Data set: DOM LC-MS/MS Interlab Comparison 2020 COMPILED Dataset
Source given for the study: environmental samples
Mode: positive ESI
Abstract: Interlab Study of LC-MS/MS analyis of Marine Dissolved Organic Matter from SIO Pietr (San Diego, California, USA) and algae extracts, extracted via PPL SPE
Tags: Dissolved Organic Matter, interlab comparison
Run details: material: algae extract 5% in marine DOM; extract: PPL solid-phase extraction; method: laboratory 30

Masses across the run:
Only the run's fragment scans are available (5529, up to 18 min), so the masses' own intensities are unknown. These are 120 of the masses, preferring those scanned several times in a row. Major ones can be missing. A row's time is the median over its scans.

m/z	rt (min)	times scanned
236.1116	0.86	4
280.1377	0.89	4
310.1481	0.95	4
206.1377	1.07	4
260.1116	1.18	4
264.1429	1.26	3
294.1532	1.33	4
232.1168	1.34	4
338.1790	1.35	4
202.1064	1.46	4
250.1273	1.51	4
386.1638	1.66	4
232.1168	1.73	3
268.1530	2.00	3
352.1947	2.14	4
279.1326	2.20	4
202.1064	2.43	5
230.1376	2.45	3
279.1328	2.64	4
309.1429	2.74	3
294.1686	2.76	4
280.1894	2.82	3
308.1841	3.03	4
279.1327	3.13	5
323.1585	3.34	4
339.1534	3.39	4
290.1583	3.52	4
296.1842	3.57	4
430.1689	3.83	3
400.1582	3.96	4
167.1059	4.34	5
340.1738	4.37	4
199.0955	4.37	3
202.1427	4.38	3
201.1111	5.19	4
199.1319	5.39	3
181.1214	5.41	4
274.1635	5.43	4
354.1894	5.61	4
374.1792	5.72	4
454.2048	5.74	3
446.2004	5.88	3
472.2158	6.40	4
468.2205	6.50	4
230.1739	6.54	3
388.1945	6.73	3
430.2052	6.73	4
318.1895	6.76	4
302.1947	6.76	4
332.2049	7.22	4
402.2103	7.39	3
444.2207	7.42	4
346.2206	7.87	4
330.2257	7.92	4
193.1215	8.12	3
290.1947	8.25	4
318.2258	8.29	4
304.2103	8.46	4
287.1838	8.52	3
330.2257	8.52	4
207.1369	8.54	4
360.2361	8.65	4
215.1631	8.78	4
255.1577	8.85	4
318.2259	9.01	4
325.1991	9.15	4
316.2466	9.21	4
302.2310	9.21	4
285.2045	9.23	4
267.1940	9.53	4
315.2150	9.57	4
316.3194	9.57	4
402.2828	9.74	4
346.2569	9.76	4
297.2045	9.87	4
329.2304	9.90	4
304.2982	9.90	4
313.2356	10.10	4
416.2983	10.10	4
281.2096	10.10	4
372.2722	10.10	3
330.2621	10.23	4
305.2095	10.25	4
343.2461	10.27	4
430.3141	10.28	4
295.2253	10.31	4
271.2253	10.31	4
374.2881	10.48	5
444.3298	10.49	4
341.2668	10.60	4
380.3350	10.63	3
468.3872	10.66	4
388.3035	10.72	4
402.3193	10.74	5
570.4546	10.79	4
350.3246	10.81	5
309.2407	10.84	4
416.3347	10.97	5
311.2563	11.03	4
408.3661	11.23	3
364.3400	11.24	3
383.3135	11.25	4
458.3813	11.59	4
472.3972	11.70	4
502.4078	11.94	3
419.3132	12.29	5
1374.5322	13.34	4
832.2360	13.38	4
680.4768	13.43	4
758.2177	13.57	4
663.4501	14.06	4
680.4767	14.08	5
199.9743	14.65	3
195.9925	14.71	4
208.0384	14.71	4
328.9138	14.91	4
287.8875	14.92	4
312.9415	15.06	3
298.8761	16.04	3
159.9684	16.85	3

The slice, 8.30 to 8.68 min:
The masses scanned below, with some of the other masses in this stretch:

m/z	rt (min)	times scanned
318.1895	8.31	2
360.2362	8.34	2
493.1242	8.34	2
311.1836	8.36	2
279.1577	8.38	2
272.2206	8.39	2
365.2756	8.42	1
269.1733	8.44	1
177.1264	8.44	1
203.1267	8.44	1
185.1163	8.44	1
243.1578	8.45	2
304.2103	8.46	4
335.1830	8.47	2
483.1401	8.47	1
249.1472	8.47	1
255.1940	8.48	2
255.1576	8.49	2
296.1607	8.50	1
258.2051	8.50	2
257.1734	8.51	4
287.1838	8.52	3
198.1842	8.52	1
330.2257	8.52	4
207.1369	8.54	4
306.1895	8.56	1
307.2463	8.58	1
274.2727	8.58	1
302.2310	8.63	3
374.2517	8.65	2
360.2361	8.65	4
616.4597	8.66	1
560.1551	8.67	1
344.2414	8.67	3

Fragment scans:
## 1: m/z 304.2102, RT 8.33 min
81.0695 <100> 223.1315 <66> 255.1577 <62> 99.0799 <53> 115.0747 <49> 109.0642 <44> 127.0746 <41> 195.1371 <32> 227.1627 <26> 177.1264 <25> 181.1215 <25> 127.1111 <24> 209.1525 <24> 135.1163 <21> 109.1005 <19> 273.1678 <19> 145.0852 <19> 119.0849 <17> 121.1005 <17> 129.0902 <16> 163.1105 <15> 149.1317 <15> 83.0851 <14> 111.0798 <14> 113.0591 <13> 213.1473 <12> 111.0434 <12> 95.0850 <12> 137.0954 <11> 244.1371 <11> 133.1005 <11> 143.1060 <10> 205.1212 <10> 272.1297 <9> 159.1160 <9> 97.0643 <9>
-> Ion C15H30NO5+, likely [M+NH4]+ of C15H26O5; structure open.
Peak formulas, by exact mass: 273.1678 C14H25O5+ (loss of CH5N); 255.1577 C14H23O4+; 227.1627 C13H23O3+ (loss of C2H7NO2); 223.1315 C13H19O3+; 213.1473 C12H21O3+ (loss of C3H9NO2); 209.1525 C13H21O2+; 205.1212 C13H17O2+; 195.1371 C12H19O2+; 177.1264 C12H17O+; 163.1105 C11H15O+; 159.1160 C12H15+; 149.1317 C11H17+; 145.0852 C7H13O3+; 143.1060 C8H15O2+; 137.0954 C9H13O+; 135.1163 C10H15+; 133.1005 C10H13+; 129.0902 C7H13O2+; 127.1111 C8H15O+; 127.0746 C7H11O2+; 121.1005 C9H13+; 119.0849 C9H11+; 115.0747 C6H11O2+; 113.0591 C6H9O2+; 111.0798 C7H11O+; 111.0434 C6H7O2+; 109.1005 C8H13+; 109.0642 C7H9O+; 99.0799 C6H11O+; 97.0643 C6H9O+; 95.0850 C7H11+; 83.0851 C6H11+; 81.0695 C6H9+

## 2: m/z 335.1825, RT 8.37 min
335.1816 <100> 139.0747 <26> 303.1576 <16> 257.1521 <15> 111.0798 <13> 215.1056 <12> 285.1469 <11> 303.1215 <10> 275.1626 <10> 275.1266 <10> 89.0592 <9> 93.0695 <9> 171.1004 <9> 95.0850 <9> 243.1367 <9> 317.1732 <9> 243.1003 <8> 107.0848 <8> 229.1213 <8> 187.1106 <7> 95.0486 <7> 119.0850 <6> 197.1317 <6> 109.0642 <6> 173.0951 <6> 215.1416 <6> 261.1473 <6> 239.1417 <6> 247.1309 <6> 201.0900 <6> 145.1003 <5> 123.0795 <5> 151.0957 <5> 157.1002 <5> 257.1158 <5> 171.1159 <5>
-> The ion is C19H27O5+.
Peak formulas, by exact mass: 335.1816 precursor; 317.1732 C19H25O4+ (loss of H2O); 303.1576 C18H23O4+ (loss of CH4O); 285.1469 C18H21O3+; 275.1626 C17H23O3+ (loss of C2H4O2); 275.1266 C16H19O4+ (loss of C3H8O); 261.1473 C16H21O3+ (loss of C3H6O2); 257.1521 C17H21O2+ (loss of C2H6O3); 257.1158 C16H17O3+; 247.1309 C15H19O3+ (loss of C4H8O2); 243.1367 C16H19O2+ (loss of C3H8O3); 239.1417 C17H19O+; 229.1213 C15H17O2+; 215.1416 C15H19O+; 215.1056 C14H15O2+; 201.0900 C13H13O2+; 197.1317 C15H17+; 187.1106 C13H15O+; 173.0951 C12H13O+; 171.1159 C13H15+; 171.1004 C9H15O3+; 157.1002 C12H13+; 151.0957 C6H15O4+; 145.1003 C11H13+; 139.0747 C8H11O2+; 123.0795 C8H11O+; 119.0850 C9H11+; 111.0798 C7H11O+; 109.0642 C7H9O+; 107.0848 C8H11+; 95.0850 C7H11+; 95.0486 C6H7O+; 93.0695 C7H9+

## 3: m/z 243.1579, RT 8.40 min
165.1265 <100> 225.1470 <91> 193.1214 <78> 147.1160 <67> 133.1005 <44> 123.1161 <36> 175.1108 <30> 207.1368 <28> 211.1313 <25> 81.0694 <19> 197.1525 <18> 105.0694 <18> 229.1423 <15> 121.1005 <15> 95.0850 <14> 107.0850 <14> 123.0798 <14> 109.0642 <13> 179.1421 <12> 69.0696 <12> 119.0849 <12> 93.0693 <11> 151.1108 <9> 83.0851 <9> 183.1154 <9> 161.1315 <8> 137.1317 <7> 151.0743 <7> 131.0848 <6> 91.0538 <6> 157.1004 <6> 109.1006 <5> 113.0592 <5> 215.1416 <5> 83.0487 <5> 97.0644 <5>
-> The ion is C13H23O4+.
Peak formulas, by exact mass: 229.1423 C12H21O4+ (loss of CH2); 225.1470 C13H21O3+ (loss of H2O); 211.1313 C12H19O3+ (loss of CH4O); 207.1368 C13H19O2+ (loss of 2 H2O); 197.1525 C12H21O2+ (loss of CH2O2); 193.1214 C12H17O2+; 179.1421 C12H19O+ (loss of CH2O2 + H2O); 175.1108 C12H15O+; 165.1265 C11H17O+ (loss of C2H6O3); 161.1315 C12H17+; 157.1004 C12H13+; 151.1108 C10H15O+ (loss of C3H8O3); 147.1160 C11H15+; 137.1317 C10H17+; 133.1005 C10H13+; 131.0848 C10H11+; 123.1161 C9H15+; 123.0798 C8H11O+; 121.1005 C9H13+; 119.0849 C9H11+; 113.0592 C6H9O2+; 109.1006 C8H13+; 109.0642 C7H9O+; 107.0850 C8H11+; 105.0694 C8H9+; 97.0644 C6H9O+; 95.0850 C7H11+; 93.0693 C7H9+; 91.0538 C7H7+; 83.0851 C6H11+; 83.0487 C5H7O+; 81.0694 C6H9+; 69.0696 C5H9+

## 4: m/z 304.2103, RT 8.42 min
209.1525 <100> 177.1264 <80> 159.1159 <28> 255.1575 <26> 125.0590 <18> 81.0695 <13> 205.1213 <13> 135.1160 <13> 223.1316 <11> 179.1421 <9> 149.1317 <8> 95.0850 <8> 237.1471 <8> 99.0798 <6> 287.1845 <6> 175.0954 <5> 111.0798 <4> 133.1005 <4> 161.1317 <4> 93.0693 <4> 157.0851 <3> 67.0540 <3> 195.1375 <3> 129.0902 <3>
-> Ion C15H30NO5+, likely [M+NH4]+ of C15H26O5; structure open.
Peak formulas, by exact mass: 287.1845 C15H27O5+ (loss of NH3); 255.1575 C14H23O4+; 237.1471 C14H21O3+; 223.1316 C13H19O3+; 209.1525 C13H21O2+; 205.1213 C13H17O2+; 179.1421 C12H19O+; 177.1264 C12H17O+; 175.0954 C8H15O4+; 159.1159 C12H15+; 149.1317 C11H17+; 135.1160 C10H15+; 133.1005 C10H13+; 125.0590 C7H9O2+; 111.0798 C7H11O+; 99.0798 C6H11O+; 95.0850 C7H11+; 81.0695 C6H9+

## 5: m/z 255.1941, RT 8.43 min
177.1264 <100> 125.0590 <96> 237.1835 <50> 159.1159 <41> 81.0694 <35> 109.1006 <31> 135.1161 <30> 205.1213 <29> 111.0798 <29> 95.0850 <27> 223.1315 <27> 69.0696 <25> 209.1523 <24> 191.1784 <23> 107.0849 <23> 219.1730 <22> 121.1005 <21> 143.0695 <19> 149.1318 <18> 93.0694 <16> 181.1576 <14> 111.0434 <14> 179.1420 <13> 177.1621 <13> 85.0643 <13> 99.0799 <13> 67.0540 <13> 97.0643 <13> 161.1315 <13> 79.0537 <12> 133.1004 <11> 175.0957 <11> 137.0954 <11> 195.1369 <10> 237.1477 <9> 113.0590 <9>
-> The ion is C15H27O3+.
Peak formulas, by exact mass: 237.1835 C15H25O2+ (loss of H2O); 219.1730 C15H23O+ (loss of 2 H2O); 209.1523 C13H21O2+ (loss of C2H6O); 195.1369 C12H19O2+ (loss of C3H8O); 191.1784 C14H23+ (loss of CH2O2 + H2O); 181.1576 C12H21O+ (loss of C3H6O2); 179.1420 C12H19O+ (loss of C3H8O2); 177.1621 C13H21+ (loss of C2H6O3); 177.1264 C12H17O+; 161.1315 C12H17+; 159.1159 C12H15+; 149.1318 C11H17+; 143.0695 C7H11O3+; 137.0954 C9H13O+; 135.1161 C10H15+; 133.1004 C10H13+; 125.0590 C7H9O2+; 121.1005 C9H13+; 113.0590 C6H9O2+; 111.0798 C7H11O+; 111.0434 C6H7O2+; 109.1006 C8H13+; 107.0849 C8H11+; 99.0799 C6H11O+; 97.0643 C6H9O+; 95.0850 C7H11+; 93.0694 C7H9+; 85.0643 C5H9O+; 81.0694 C6H9+; 79.0537 C6H7+; 69.0696 C5H9+; 67.0540 C5H7+

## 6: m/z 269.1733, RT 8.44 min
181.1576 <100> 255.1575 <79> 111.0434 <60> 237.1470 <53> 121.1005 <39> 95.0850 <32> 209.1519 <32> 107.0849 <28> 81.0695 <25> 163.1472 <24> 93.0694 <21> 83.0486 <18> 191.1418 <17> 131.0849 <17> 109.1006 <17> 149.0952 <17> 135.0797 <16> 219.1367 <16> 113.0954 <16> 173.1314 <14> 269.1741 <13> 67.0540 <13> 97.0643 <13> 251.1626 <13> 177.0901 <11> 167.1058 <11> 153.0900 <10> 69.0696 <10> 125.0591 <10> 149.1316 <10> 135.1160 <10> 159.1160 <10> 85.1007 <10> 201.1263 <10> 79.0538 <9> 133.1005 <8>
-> The ion is C15H25O4+.
Peak formulas, by exact mass: 269.1741 precursor; 255.1575 C14H23O4+ (loss of CH2); 251.1626 C15H23O3+ (loss of H2O); 237.1470 C14H21O3+ (loss of CH4O); 219.1367 C14H19O2+; 209.1519 C13H21O2+ (loss of C2H4O2); 201.1263 C14H17O+; 191.1418 C13H19O+ (loss of C2H6O3); 181.1576 C12H21O+ (loss of C3H4O3); 173.1314 C13H17+; 167.1058 C10H15O2+; 163.1472 C12H19+; 159.1160 C12H15+; 153.0900 C9H13O2+; 149.1316 C11H17+; 149.0952 C10H13O+; 135.1160 C10H15+; 135.0797 C9H11O+; 133.1005 C10H13+; 131.0849 C10H11+; 125.0591 C7H9O2+; 121.1005 C9H13+; 113.0954 C7H13O+; 111.0434 C6H7O2+; 109.1006 C8H13+; 107.0849 C8H11+; 97.0643 C6H9O+; 95.0850 C7H11+; 93.0694 C7H9+; 85.1007 C6H13+; 83.0486 C5H7O+; 81.0695 C6H9+; 79.0538 C6H7+; 69.0696 C5H9+; 67.0540 C5H7+

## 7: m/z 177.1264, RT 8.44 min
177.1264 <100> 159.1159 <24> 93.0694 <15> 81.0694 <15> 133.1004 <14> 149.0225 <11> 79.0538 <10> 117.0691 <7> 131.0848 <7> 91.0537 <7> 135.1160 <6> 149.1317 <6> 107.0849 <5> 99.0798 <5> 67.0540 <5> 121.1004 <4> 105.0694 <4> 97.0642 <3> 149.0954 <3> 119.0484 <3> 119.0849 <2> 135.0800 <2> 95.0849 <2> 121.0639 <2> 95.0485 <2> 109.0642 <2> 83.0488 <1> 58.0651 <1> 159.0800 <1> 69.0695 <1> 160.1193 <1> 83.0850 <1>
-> The ion is C12H17O+.
Peak formulas, by exact mass: 177.1264 precursor; 159.1159 C12H15+ (loss of H2O); 149.1317 C11H17+ (loss of CO); 149.0954 C10H13O+ (loss of C2H4); 135.1160 C10H15+ (loss of C2H2O); 135.0800 C9H11O+ (loss of C3H6); 133.1004 C10H13+ (loss of C2H4O); 131.0848 C10H11+ (loss of C2H6O); 121.1004 C9H13+ (loss of C3H4O); 121.0639 C8H9O+ (loss of C4H8); 119.0849 C9H11+ (loss of C3H6O); 119.0484 C8H7O+ (loss of C4H10); 117.0691 C9H9+ (loss of C3H8O); 109.0642 C7H9O+ (loss of C5H8); 107.0849 C8H11+ (loss of C4H6O); 105.0694 C8H9+ (loss of C4H8O); 99.0798 C6H11O+ (loss of C6H6); 97.0642 C6H9O+ (loss of C6H8); 95.0849 C7H11+ (loss of C5H6O); 95.0485 C6H7O+ (loss of C6H10); 93.0694 C7H9+ (loss of C5H8O); 91.0537 C7H7+ (loss of C5H10O); 83.0488 C5H7O+ (loss of C7H10); 81.0694 C6H9+ (loss of C6H8O); 79.0538 C6H7+ (loss of C6H10O); 69.0695 C5H9+; 67.0540 C5H7+

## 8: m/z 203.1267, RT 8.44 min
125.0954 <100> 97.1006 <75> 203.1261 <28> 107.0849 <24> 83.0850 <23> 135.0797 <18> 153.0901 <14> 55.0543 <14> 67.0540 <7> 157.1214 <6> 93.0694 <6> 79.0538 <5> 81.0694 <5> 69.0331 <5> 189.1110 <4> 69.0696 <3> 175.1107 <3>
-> The ion is C10H19O4+. Possibly formed in the source.
Peak formulas, by exact mass: 203.1261 precursor; 157.1214 C9H17O2+ (loss of CH2O2); 153.0901 C9H13O2+; 135.0797 C9H11O+; 125.0954 C8H13O+ (loss of C2H6O3); 107.0849 C8H11+; 97.1006 C7H13+; 93.0694 C7H9+; 83.0850 C6H11+; 81.0694 C6H9+; 79.0538 C6H7+; 69.0331 C4H5O+; 67.0540 C5H7+; 55.0543 C4H7+

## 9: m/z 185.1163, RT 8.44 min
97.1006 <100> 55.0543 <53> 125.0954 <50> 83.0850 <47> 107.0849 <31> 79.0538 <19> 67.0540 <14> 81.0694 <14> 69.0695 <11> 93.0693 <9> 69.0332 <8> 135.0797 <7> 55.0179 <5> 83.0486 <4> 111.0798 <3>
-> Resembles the [M+H-H2O]+ spectrum of Azelaic acid (O=C(O)CCCCCCCC(=O)O, m/z 171.1016); the precursor differs by +CH2. Ion formula C10H17O3+. Probably one more CH2 (methylated form or homolog); the site is not known. The scaffold is a hypothesis.
Peak formulas, by exact mass: 135.0797 C9H11O+; 125.0954 C8H13O+ (loss of C2H4O2); 111.0798 C7H11O+ (loss of C3H6O2); 107.0849 C8H11+ (loss of C2H6O3); 97.1006 C7H13+ (loss of C3H4O3); 93.0693 C7H9+ (loss of C3H8O3); 83.0850 C6H11+; 83.0486 C5H7O+; 81.0694 C6H9+; 79.0538 C6H7+; 69.0695 C5H9+; 69.0332 C4H5O+; 67.0540 C5H7+; 55.0543 C4H7+; 55.0179 C3H3O+

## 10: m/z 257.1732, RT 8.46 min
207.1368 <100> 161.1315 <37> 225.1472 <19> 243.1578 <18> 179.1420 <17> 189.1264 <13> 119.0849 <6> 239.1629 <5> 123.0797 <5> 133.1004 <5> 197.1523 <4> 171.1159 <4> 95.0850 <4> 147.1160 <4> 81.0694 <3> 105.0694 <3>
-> The ion is C14H25O4+.
Peak formulas, by exact mass: 243.1578 C13H23O4+ (loss of CH2); 239.1629 C14H23O3+ (loss of H2O); 225.1472 C13H21O3+ (loss of CH4O); 207.1368 C13H19O2+; 197.1523 C12H21O2+ (loss of C2H4O2); 189.1264 C13H17O+; 179.1420 C12H19O+ (loss of C2H6O3); 161.1315 C12H17+; 133.1004 C10H13+; 123.0797 C8H11O+; 119.0849 C9H11+

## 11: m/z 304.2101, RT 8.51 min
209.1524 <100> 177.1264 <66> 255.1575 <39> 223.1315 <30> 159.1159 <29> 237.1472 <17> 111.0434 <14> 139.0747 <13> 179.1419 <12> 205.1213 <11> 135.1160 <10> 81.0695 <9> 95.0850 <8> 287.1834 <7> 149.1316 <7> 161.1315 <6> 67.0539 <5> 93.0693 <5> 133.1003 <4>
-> The ion is C15H30NO5+.
Peak formulas, by exact mass: 287.1834 C15H27O5+ (loss of NH3); 255.1575 C14H23O4+; 237.1472 C14H21O3+; 223.1315 C13H19O3+; 209.1524 C13H21O2+; 205.1213 C13H17O2+; 179.1419 C12H19O+; 177.1264 C12H17O+; 161.1315 C12H17+; 159.1159 C12H15+; 149.1316 C11H17+; 139.0747 C8H11O2+; 135.1160 C10H15+; 111.0434 C6H7O2+; 95.0850 C7H11+; 93.0693 C7H9+; 81.0695 C6H9+; 67.0539 C5H7+

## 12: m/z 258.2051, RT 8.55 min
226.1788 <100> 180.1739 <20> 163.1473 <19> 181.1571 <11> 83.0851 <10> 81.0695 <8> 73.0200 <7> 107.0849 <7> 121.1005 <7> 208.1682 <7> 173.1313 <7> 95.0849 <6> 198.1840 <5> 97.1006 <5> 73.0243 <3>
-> Ion C14H28NO3+, likely [M+H]+ of C14H27NO3; structure open. Likely class: Fatty Acyls.
Chance of each structure for C14H27NO3 [M+H]+: COC(=O)CCCCCCCCCCCC(N)=O (in silico) 0.09; 14-amino-14-oxotetradecanoic acid, NC(=O)CCCCCCCCCCCCC(=O)O (in silico) 0.03; none of these 0.88
Peak formulas, by exact mass: 226.1788 C13H24NO2+ (loss of CH4O); 208.1682 C13H22NO+; 198.1840 C12H24NO+ (loss of C2H4O2); 181.1571 C12H21O+ (loss of C2H7NO2); 180.1739 C12H22N+ (loss of C2H6O3); 173.1313 C13H17+; 163.1473 C12H19+; 121.1005 C9H13+; 107.0849 C8H11+; 97.1006 C7H13+; 95.0849 C7H11+; 83.0851 C6H11+; 81.0695 C6H9+

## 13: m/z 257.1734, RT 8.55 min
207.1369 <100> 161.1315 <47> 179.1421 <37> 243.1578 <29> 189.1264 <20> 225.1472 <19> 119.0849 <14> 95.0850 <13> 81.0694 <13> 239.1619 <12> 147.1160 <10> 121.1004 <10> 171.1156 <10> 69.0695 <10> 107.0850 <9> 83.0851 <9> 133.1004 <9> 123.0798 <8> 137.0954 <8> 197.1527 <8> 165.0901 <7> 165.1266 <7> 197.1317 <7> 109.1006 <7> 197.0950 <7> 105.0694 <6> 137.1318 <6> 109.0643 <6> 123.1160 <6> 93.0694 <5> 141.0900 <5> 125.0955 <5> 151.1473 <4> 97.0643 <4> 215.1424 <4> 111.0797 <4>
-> The ion is C14H25O4+.
Peak formulas, by exact mass: 243.1578 C13H23O4+ (loss of CH2); 239.1619 C14H23O3+ (loss of H2O); 225.1472 C13H21O3+ (loss of CH4O); 207.1369 C13H19O2+; 197.1527 C12H21O2+ (loss of C2H4O2); 189.1264 C13H17O+; 179.1421 C12H19O+ (loss of C2H6O3); 171.1156 C13H15+; 165.1266 C11H17O+ (loss of C3H8O3); 161.1315 C12H17+; 151.1473 C11H19+; 147.1160 C11H15+; 141.0900 C8H13O2+; 137.1318 C10H17+; 137.0954 C9H13O+; 133.1004 C10H13+; 125.0955 C8H13O+; 123.1160 C9H15+; 123.0798 C8H11O+; 121.1004 C9H13+; 119.0849 C9H11+; 111.0797 C7H11O+; 109.1006 C8H13+; 109.0643 C7H9O+; 107.0850 C8H11+; 105.0694 C8H9+; 97.0643 C6H9O+; 95.0850 C7H11+; 93.0694 C7H9+; 83.0851 C6H11+; 81.0694 C6H9+; 69.0695 C5H9+

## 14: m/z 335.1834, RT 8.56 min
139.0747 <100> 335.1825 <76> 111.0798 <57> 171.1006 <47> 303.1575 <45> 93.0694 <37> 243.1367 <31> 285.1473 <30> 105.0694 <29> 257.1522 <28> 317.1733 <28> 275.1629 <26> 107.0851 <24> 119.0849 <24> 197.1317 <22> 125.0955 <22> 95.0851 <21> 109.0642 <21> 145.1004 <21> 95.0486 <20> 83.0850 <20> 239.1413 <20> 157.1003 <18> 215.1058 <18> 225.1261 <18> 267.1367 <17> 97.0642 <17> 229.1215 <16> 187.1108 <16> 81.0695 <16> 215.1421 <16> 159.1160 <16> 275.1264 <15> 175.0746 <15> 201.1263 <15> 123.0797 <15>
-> The ion is C19H27O5+.
Peak formulas, by exact mass: 335.1825 precursor; 317.1733 C19H25O4+ (loss of H2O); 303.1575 C18H23O4+ (loss of CH4O); 285.1473 C18H21O3+; 275.1629 C17H23O3+ (loss of C2H4O2); 275.1264 C16H19O4+ (loss of C3H8O); 267.1367 C18H19O2+; 257.1522 C17H21O2+ (loss of C2H6O3); 243.1367 C16H19O2+ (loss of C3H8O3); 239.1413 C17H19O+; 229.1215 C15H17O2+; 225.1261 C16H17O+; 215.1421 C15H19O+; 215.1058 C14H15O2+; 201.1263 C14H17O+; 197.1317 C15H17+; 187.1108 C13H15O+; 175.0746 C11H11O2+; 171.1006 C9H15O3+; 159.1160 C12H15+; 157.1003 C12H13+; 145.1004 C11H13+; 139.0747 C8H11O2+; 125.0955 C8H13O+; 123.0797 C8H11O+; 119.0849 C9H11+; 111.0798 C7H11O+; 109.0642 C7H9O+; 107.0851 C8H11+; 105.0694 C8H9+; 97.0642 C6H9O+; 95.0851 C7H11+; 95.0486 C6H7O+; 93.0694 C7H9+; 83.0850 C6H11+; 81.0695 C6H9+

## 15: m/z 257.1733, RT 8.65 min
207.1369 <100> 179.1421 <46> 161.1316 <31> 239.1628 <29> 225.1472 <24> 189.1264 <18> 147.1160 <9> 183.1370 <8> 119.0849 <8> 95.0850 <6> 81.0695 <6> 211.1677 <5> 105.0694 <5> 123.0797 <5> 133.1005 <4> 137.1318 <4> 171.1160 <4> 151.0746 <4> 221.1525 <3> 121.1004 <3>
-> The ion is C14H25O4+.
Peak formulas, by exact mass: 239.1628 C14H23O3+ (loss of H2O); 225.1472 C13H21O3+ (loss of CH4O); 211.1677 C13H23O2+ (loss of CH2O2); 207.1369 C13H19O2+; 189.1264 C13H17O+; 183.1370 C11H19O2+ (loss of C3H6O2); 179.1421 C12H19O+ (loss of C2H6O3); 161.1316 C12H17+; 147.1160 C11H15+; 133.1005 C10H13+; 123.0797 C8H11O+; 119.0849 C9H11+; 105.0694 C8H9+; 95.0850 C7H11+; 81.0695 C6H9+

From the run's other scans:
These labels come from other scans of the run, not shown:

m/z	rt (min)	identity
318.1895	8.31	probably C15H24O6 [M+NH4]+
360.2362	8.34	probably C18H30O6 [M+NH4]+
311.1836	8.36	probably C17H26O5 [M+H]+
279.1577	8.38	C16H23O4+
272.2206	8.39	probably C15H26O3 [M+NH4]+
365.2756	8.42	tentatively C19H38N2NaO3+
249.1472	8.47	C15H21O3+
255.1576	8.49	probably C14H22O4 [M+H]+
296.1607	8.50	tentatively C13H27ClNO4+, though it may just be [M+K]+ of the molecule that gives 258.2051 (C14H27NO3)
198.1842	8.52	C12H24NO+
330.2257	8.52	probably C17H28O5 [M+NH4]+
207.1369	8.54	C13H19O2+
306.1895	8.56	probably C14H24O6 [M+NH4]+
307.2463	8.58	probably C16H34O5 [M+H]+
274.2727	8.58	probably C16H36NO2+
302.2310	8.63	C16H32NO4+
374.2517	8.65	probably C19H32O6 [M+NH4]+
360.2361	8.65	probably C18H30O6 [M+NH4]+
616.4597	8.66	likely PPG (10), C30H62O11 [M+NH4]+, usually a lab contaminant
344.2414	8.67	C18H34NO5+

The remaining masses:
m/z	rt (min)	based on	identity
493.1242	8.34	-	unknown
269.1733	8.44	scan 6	C15H25O4+
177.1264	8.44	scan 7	C12H17O+
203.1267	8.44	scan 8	C10H19O4+
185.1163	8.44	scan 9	C10H17O3+
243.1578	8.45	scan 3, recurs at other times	C13H23O4+ (perhaps background, or a peak's tail)
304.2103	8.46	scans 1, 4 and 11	probably C15H26O5 [M+NH4]+
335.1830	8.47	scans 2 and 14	C19H27O5+
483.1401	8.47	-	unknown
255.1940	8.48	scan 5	C15H27O3+
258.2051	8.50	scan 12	probably C14H27NO3 [M+H]+
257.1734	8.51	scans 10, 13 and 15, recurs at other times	C14H25O4+ (perhaps background, or a peak's tail)
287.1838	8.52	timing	probably [M+H]+ of the molecule that gives 304.2103 (C15H26O5)
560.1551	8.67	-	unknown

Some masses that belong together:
- At 8.46 min, 2 masses probably come from one molecule, C15H26O5: 304.2103 [M+NH4]+ and 287.1838 [M+H]+.